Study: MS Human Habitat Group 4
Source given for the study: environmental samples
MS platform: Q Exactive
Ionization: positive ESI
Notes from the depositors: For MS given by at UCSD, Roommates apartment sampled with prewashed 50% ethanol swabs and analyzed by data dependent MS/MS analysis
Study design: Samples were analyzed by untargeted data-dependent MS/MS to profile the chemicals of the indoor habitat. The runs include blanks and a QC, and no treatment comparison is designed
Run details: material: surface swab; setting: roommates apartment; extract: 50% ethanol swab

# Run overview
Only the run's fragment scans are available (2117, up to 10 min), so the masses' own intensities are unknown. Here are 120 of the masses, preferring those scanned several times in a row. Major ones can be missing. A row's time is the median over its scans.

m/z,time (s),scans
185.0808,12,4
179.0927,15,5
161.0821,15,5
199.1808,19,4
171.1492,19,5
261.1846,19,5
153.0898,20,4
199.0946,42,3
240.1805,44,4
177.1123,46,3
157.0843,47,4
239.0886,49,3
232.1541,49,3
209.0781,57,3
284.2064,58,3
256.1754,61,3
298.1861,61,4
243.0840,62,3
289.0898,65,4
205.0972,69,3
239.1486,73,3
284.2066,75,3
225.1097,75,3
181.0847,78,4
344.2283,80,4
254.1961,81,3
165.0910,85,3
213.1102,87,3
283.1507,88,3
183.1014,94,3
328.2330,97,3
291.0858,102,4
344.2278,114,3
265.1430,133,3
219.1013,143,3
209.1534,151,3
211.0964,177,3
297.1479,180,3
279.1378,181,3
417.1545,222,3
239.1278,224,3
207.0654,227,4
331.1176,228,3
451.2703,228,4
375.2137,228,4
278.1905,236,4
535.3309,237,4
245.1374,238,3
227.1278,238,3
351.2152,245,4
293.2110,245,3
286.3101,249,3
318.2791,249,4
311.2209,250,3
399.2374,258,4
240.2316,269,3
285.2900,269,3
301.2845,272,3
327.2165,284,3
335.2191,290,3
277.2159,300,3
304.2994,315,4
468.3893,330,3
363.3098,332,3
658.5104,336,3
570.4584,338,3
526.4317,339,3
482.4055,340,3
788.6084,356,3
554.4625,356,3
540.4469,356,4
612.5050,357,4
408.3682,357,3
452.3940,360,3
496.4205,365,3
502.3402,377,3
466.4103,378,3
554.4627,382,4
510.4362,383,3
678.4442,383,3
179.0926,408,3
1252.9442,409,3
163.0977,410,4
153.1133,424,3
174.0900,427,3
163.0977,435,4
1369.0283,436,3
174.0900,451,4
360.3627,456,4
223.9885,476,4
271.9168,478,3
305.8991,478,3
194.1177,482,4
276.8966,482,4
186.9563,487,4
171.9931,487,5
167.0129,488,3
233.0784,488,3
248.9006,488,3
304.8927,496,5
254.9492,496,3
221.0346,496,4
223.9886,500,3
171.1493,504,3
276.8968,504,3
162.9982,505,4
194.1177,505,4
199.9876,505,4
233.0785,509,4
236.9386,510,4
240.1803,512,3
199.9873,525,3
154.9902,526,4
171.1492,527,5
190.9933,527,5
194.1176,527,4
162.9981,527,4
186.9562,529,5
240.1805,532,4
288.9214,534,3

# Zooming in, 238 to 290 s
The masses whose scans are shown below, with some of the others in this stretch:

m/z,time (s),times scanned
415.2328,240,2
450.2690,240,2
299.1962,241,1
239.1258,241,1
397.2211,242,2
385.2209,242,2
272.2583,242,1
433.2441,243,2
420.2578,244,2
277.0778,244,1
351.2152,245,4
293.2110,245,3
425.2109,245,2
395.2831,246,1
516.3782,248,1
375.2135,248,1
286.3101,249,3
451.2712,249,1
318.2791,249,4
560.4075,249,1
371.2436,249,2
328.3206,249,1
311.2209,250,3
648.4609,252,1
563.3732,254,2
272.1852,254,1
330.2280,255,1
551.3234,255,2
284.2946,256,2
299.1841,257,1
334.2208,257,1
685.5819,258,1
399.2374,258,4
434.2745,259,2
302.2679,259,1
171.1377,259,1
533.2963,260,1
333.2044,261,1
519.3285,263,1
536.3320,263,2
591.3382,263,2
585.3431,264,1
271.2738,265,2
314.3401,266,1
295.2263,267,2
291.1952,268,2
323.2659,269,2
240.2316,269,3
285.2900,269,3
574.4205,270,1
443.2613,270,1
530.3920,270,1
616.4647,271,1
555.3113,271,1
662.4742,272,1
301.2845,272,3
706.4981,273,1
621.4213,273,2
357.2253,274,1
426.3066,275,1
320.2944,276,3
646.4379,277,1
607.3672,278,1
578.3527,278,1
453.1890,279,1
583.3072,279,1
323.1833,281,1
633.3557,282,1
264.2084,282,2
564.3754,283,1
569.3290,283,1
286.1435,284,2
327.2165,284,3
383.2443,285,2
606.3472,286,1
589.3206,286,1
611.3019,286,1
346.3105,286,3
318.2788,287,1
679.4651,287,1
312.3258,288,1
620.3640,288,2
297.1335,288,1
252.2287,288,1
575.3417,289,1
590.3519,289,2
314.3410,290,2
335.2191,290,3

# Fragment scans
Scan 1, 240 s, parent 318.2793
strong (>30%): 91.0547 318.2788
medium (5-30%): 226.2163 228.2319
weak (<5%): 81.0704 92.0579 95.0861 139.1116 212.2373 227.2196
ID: Ion C21H36NO+, likely [M]+ of C21H36NO; structure open. (p = 0.91). Likely class: Benzene and substituted derivatives.
Assigned peaks:
318.2788 C21H36NO+ precursor
228.2319 C14H30NO+
226.2163 C14H28NO+
212.2373 C14H30N+
91.0547 C7H7+
Possible structures for C21H36NO [M]+ (probability):
CC(=O)CCCCCCCCCC[N+](C)(C)Cc1ccccc1 (in silico), p=20%
benzyl-dodecanoyl-dimethylazanium, CCCCCCCCCCCC(=O)[N+](C)(C)Cc1ccccc1, p=3%
none of these, p=77%

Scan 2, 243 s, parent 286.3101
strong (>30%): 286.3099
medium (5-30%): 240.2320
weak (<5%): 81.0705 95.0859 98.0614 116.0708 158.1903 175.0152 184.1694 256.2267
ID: Tentative composition C18H40NO+. This scan alone may not settle the call.

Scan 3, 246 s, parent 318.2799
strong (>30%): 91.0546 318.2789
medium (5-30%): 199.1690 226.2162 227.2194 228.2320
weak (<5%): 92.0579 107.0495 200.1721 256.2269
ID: Tentative composition C21H36NO+. (p = 0.80).
Assigned peaks:
318.2789 C21H36NO+ precursor
228.2320 C14H30NO+
226.2162 C14H28NO+
107.0495 C7H7O+
91.0546 C7H7+

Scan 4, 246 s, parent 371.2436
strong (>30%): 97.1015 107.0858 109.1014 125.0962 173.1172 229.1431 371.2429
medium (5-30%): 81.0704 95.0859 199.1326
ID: Fragments with one fitting formula: 173.1172 C9H17O3+, 125.0962 C8H13O+, 109.1014 C8H13+, 107.0858 C8H11+, 97.1015 C7H13+, 95.0859 C7H11+, 81.0704 C6H9+. Ranked ion formulas (unconfirmed): C20H35O6+, score 0.41. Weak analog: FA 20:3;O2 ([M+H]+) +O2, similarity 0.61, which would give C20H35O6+.

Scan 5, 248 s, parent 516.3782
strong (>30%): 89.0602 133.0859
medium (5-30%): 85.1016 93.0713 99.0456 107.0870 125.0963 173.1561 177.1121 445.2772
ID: Fragments with one fitting formula: 125.0963 C8H13O+, 89.0602 C4H9O2+, 85.1016 C6H13+.

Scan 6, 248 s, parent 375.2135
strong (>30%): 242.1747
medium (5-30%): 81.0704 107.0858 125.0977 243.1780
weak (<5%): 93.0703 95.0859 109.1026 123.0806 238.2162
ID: Fragments with one fitting formula: 107.0858 C8H11+, 81.0704 C6H9+.

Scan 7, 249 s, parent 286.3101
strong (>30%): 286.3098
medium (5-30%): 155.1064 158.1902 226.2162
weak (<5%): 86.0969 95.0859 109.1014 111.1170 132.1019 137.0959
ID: The ion is C18H40NO+. This scan alone may not settle the call.

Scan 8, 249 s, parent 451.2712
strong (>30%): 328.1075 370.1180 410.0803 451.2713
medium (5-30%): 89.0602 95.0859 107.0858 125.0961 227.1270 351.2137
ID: Fragments with one fitting formula: 125.0961 C8H13O+, 107.0858 C8H11+, 95.0859 C7H11+, 89.0602 C4H9O2+.

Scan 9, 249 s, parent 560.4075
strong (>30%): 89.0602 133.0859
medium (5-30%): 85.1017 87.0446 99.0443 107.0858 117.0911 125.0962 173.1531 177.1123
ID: Ranked ion formulas (unconfirmed): C30H59NO6P+, score 0.78. Top candidate: [M+H]+ of C30H58NO6P. If C30H59NO6P+: peaks explained: 173.1531 C10H21O2+, 125.0962 C8H13O+, 117.0911 C6H13O2+, 107.0858 C8H11+, 99.0443 C5H7O2+, 87.0446 C4H7O2+, 85.1017 C6H13+.

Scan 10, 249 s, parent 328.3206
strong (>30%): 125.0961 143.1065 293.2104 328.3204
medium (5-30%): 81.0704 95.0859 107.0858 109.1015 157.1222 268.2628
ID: Tentative composition C20H42NO2+. (p = 0.65).
Assigned peaks:
328.3204 C20H42NO2+ precursor
268.2628 C17H34NO+
157.1222 C9H17O2+
143.1065 C8H15O2+
125.0961 C8H13O+
109.1015 C8H13+
107.0858 C8H11+
95.0859 C7H11+
81.0704 C6H9+

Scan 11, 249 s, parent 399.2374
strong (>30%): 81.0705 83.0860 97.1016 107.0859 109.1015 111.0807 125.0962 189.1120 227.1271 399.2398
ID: The ion is C21H35O7+. This scan alone may not settle the call. (p = 0.90).
Assigned peaks:
399.2398 C21H35O7+ precursor
227.1271 C12H19O4+
189.1120 C9H17O4+
125.0962 C8H13O+
111.0807 C7H11O+
109.1015 C8H13+
107.0859 C8H11+
97.1016 C7H13+
83.0860 C6H11+
81.0705 C6H9+

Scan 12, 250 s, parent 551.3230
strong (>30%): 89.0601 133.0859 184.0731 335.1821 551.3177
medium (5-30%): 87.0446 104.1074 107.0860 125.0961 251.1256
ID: Fragments with one fitting formula: 125.0961 C8H13O+, 107.0860 C8H11+, 104.1074 C5H14NO+, 89.0601 C4H9O2+, 87.0446 C4H7O2+.

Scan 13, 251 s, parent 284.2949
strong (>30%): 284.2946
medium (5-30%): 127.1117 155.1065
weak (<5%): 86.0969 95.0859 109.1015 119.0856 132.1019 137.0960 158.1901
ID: Tentative composition C18H38NO+. (p = 0.72).
Assigned peaks:
284.2946 C18H38NO+ precursor
158.1901 C10H24N+
127.1117 C8H15O+
109.1015 C8H13+
95.0859 C7H11+
86.0969 C5H12N+

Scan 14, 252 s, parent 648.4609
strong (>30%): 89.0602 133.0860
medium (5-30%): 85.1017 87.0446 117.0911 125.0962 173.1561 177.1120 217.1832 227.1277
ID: Fragments with one fitting formula: 125.0962 C8H13O+, 117.0911 C6H13O2+, 89.0602 C4H9O2+, 87.0446 C4H7O2+, 85.1017 C6H13+. Ranked ion formulas (unconfirmed): C34H67NO8P+, score 0.29.

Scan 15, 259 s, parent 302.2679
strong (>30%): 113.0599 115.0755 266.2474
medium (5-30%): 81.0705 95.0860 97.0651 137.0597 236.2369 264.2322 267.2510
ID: Ion C17H36NO3+, likely [M+H]+ of C17H35NO3; structure open. (p = 0.74).
Assigned peaks:
266.2474 C17H32NO+
236.2369 C16H30N+
115.0755 C6H11O2+
113.0599 C6H9O2+
97.0651 C6H9O+
95.0860 C7H11+
81.0705 C6H9+

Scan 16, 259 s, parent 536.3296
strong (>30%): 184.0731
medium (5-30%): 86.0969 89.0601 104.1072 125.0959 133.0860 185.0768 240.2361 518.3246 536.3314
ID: Fragments with one fitting formula: 104.1072 C5H14NO+, 89.0601 C4H9O2+, 86.0969 C5H12N+.

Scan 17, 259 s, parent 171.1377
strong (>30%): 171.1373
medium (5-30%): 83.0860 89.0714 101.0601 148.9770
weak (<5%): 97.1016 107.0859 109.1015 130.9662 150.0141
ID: Ion C10H19O2+, likely [M+H]+ of C10H18O2; structure open.

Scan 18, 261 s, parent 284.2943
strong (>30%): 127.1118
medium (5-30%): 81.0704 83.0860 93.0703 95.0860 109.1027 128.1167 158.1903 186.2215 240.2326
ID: Ranked ion formulas (unconfirmed): C18H38NO+, score 0.68. Top candidate: [M+H]+ of C18H37NO. If C18H38NO+: peaks explained: 240.2326 C15H30NO+, 186.2215 C12H28N+, 158.1903 C10H24N+, 127.1118 C8H15O+, 95.0860 C7H11+, 93.0703 C7H9+, 83.0860 C6H11+, 81.0704 C6H9+.

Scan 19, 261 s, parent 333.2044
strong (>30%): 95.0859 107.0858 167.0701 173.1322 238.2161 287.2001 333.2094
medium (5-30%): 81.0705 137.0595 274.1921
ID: Neutral losses: CH2O2 to 287.2001. Fragments with one fitting formula: 173.1322 C13H17+, 107.0858 C8H11+, 95.0859 C7H11+, 81.0705 C6H9+.

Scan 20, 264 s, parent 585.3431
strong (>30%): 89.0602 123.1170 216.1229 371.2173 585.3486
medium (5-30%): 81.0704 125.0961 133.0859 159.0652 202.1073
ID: Fragments with one fitting formula: 125.0961 C8H13O+, 123.1170 C9H15+, 89.0602 C4H9O2+, 81.0704 C6H9+.

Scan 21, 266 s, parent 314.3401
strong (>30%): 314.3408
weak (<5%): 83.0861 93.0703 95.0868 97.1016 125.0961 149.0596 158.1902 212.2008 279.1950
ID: The ion is C20H44NO+. This scan alone may not settle the call.

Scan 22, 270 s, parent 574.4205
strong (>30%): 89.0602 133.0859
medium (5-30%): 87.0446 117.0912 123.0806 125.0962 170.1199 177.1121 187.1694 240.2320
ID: Fragments with one fitting formula: 125.0962 C8H13O+, 123.0806 C8H11O+, 117.0912 C6H13O2+, 89.0602 C4H9O2+, 87.0446 C4H7O2+.

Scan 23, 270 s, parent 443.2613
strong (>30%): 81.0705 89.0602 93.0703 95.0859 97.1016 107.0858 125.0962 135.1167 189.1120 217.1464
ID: Fragments with one fitting formula: 135.1167 C10H15+, 125.0962 C8H13O+, 107.0858 C8H11+, 97.1016 C7H13+, 95.0859 C7H11+, 93.0703 C7H9+, 89.0602 C4H9O2+, 81.0705 C6H9+. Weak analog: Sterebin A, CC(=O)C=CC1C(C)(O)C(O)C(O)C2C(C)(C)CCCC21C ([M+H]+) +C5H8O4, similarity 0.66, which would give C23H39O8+.

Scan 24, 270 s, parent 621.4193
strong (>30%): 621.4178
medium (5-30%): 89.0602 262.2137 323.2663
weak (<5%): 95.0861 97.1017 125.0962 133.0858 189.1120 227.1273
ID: The ion is C30H62NaO11+. (p = 0.93). Likely class: Organooxygen compounds. This ion alone may not settle the call.
Assigned peaks:
621.4178 C30H62NaO11+ precursor
227.1273 C12H19O4+
189.1120 C9H17O4+
125.0962 C8H13O+
97.1017 C7H13+
95.0861 C7H11+
89.0602 C4H9O2+

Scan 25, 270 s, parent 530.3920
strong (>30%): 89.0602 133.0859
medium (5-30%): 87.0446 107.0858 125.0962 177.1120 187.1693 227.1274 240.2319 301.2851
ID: Fragments with one fitting formula: 125.0962 C8H13O+, 107.0858 C8H11+, 89.0602 C4H9O2+, 87.0446 C4H7O2+.

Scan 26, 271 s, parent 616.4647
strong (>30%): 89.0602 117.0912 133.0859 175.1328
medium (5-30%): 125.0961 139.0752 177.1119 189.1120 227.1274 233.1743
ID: [M+NH4]+ of C30H62O11; a weak lead is PPG (10), CC(O)COC(C)COC(C)COC(C)COC(C)COC(C)COC(C)COC(C)COC(C)COC(C)CO or something close to it. (p = 0.51).
Assigned peaks:
233.1743 C12H25O4+
227.1274 C12H19O4+
189.1120 C9H17O4+
177.1119 C8H17O4+
175.1328 C9H19O3+
139.0752 C8H11O2+
125.0961 C8H13O+
117.0912 C6H13O2+
89.0602 C4H9O2+
Possible structures for C30H62O11 [M+NH4]+ (probability):
PPG (10), CC(O)COC(C)COC(C)COC(C)COC(C)COC(C)COC(C)COC(C)COC(C)COC(C)CO, p=18%
none of these, p=82%

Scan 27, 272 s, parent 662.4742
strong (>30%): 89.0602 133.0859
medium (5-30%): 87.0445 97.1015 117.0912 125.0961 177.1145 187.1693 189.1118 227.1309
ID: Ranked ion formulas (unconfirmed): C35H69NO8P+, score 0.74. Top candidate: [M+H]+ of C35H68NO8P. If C35H69NO8P+: assigned product ions: 189.1118 C9H17O4+, 187.1693 C11H23O2+, 125.0961 C8H13O+, 117.0912 C6H13O2+, 97.1015 C7H13+, 87.0445 C4H7O2+.

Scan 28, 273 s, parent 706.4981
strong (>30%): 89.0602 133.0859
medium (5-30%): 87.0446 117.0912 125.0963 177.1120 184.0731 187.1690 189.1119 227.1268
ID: Ion C33H72NO14+, likely [M+NH4]+ of C33H68O14; structure open. (p = 0.72).
Assigned peaks:
189.1119 C9H17O4+
187.1690 C11H23O2+
177.1120 C8H17O4+
125.0963 C8H13O+
117.0912 C6H13O2+
89.0602 C4H9O2+
87.0446 C4H7O2+
Possible structures for C33H68O14 [M+NH4]+ (probability):
CCCCCCCOCCOCCOCCOCCOCCOCCOCCOCCOCCOCCOCCOCCOCCO (in silico), p=20%
none of these, p=80%

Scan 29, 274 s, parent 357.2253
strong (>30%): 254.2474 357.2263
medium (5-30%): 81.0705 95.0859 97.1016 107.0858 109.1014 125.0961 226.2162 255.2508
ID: Tentative composition C17H34NaO6+. This ion alone may not settle the call.

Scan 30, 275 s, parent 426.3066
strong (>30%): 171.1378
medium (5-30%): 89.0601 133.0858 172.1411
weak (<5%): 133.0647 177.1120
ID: [M+NH4]+ of C20H40O8; best candidate, uncertain: CCCCCCCC(=O)OCCOCCOCCOCCOCCOCCO. (p = 0.52). Likely class: Fatty Acyls.
Assigned peaks:
171.1378 C10H19O2+
133.0647 C9H9O+
89.0601 C4H9O2+
Possible structures for C20H40O8 [M+NH4]+ (probability):
CCCCCCCC(=O)OCCOCCOCCOCCOCCOCCO, p=52%
none of these, p=48%

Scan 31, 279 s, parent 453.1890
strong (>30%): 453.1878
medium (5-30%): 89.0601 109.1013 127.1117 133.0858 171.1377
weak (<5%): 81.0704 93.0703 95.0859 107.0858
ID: Fragments with one fitting formula: 127.1117 C8H15O+, 109.1013 C8H13+, 107.0858 C8H11+, 95.0859 C7H11+, 93.0703 C7H9+, 89.0601 C4H9O2+, 81.0704 C6H9+. Ranked ion formulas (unconfirmed): C18H33N2O9S+, score 0.08.

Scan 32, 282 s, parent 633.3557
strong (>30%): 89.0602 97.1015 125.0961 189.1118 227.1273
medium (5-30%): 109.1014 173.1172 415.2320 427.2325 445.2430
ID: Fragments with one fitting formula: 125.0961 C8H13O+, 109.1014 C8H13+, 97.1015 C7H13+, 89.0602 C4H9O2+.

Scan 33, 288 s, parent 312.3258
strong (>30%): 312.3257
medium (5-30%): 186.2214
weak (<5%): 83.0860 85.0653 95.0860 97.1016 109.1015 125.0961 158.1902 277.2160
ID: Tentative composition C20H42NO+. (p = 0.61).
Assigned peaks:
312.3257 C20H42NO+ precursor
186.2214 C12H28N+
158.1902 C10H24N+
125.0961 C8H13O+
109.1015 C8H13+
97.1016 C7H13+
95.0860 C7H11+
85.0653 C5H9O+
83.0860 C6H11+

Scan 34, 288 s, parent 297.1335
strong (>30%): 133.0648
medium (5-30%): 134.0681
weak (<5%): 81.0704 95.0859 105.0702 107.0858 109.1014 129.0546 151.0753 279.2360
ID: Ion C15H21O6+, likely [M+H]+ of C15H20O6; structure open. (p = 0.75).
Assigned peaks:
133.0648 C9H9O+
95.0859 C7H11+
81.0704 C6H9+

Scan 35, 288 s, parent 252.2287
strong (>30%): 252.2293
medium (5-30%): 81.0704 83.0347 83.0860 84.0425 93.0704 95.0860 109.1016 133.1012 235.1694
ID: Not annotated.

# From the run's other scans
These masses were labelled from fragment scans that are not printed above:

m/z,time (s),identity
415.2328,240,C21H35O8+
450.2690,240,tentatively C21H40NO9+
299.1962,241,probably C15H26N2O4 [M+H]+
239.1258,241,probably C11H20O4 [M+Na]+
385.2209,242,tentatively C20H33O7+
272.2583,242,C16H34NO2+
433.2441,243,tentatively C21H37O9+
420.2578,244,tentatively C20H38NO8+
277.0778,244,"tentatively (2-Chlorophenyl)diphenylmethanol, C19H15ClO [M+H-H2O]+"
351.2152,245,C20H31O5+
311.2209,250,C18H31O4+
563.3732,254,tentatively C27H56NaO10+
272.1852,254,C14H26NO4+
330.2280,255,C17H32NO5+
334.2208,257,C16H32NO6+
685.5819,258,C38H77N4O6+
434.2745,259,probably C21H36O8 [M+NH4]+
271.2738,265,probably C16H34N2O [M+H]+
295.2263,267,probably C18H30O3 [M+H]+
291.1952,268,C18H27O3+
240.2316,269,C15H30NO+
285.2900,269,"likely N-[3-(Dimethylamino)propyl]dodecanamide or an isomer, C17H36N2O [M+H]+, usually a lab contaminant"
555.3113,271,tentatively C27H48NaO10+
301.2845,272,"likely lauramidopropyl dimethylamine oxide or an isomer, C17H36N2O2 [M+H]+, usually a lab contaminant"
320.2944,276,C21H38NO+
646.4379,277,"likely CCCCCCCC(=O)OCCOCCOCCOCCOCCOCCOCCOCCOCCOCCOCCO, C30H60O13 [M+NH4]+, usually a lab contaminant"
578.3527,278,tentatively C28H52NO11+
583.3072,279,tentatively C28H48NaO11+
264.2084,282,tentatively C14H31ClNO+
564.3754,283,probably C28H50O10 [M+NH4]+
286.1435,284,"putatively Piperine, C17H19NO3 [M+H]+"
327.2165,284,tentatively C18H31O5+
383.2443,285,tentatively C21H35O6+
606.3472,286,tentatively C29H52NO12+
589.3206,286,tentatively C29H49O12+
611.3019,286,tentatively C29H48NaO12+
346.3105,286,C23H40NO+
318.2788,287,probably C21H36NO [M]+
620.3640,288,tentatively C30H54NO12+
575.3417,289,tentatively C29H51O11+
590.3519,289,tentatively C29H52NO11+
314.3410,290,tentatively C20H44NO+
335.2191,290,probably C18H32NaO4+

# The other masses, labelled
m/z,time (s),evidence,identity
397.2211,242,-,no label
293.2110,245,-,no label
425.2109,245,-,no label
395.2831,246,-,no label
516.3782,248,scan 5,no label
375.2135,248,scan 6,no label
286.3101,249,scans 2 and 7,tentatively C18H40NO+
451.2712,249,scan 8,no label
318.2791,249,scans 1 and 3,probably C21H36NO [M]+
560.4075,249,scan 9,no label
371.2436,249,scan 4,no label
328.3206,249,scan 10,tentatively C20H42NO2+
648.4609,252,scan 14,no label
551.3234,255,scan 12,no label
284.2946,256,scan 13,tentatively C18H38NO+
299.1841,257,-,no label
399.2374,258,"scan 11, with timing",probably [M+H-H2O]+ of the molecule that gives 434.2745 (C21H36O8)
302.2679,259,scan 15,probably C17H35NO3 [M+H]+
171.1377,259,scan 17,probably C10H18O2 [M+H]+
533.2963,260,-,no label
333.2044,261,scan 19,no label
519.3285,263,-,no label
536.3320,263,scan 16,no label
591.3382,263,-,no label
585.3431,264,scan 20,no label
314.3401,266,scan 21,probably C20H44NO+
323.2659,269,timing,"probably [M+Na]+ of the molecule that gives 301.2845 (likely lauramidopropyl dimethylamine oxide or an isomer), usually a lab contaminant"
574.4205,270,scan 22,no label
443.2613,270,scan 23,no label
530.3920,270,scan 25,no label
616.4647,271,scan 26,"tentatively PPG (10) or an isomer, C30H62O11 [M+NH4]+, usually a lab contaminant"
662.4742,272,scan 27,no label
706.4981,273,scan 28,probably C33H68O14 [M+NH4]+
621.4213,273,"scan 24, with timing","probably [M+Na]+ of the molecule that gives 616.4647 (tentatively PPG (10) or an isomer), usually a lab contaminant"
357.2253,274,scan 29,tentatively C17H34NaO6+
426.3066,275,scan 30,"tentatively CCCCCCCC(=O)OCCOCCOCCOCCOCCOCCO, C20H40O8 [M+NH4]+, usually a lab contaminant"
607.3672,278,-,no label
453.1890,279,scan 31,no label
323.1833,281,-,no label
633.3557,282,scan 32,no label
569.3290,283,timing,probably [M+Na]+ of the molecule that gives 564.3754 (C28H50O10)
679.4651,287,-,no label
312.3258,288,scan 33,tentatively C20H42NO+
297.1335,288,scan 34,probably C15H20O6 [M+H]+
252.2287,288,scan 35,no label

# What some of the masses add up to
- At 259 s, 2 masses probably come from one molecule, C21H36O8: 434.2745 [M+NH4]+ and 399.2374 [M+H-H2O]+.
- At 271 s, 2 masses probably come from one molecule, tentatively PPG (10) or an isomer (C30H62O11), usually a lab contaminant: 616.4647 [M+NH4]+ and 621.4213 [M+Na]+.
- At 272 s, 2 masses probably come from one molecule, likely lauramidopropyl dimethylamine oxide or an isomer (C17H36N2O2), usually a lab contaminant: 301.2845 [M+H]+ and 323.2659 [M+Na]+.
- At 283 s, 2 masses probably come from one molecule, C28H50O10: 564.3754 [M+NH4]+ and 569.3290 [M+Na]+.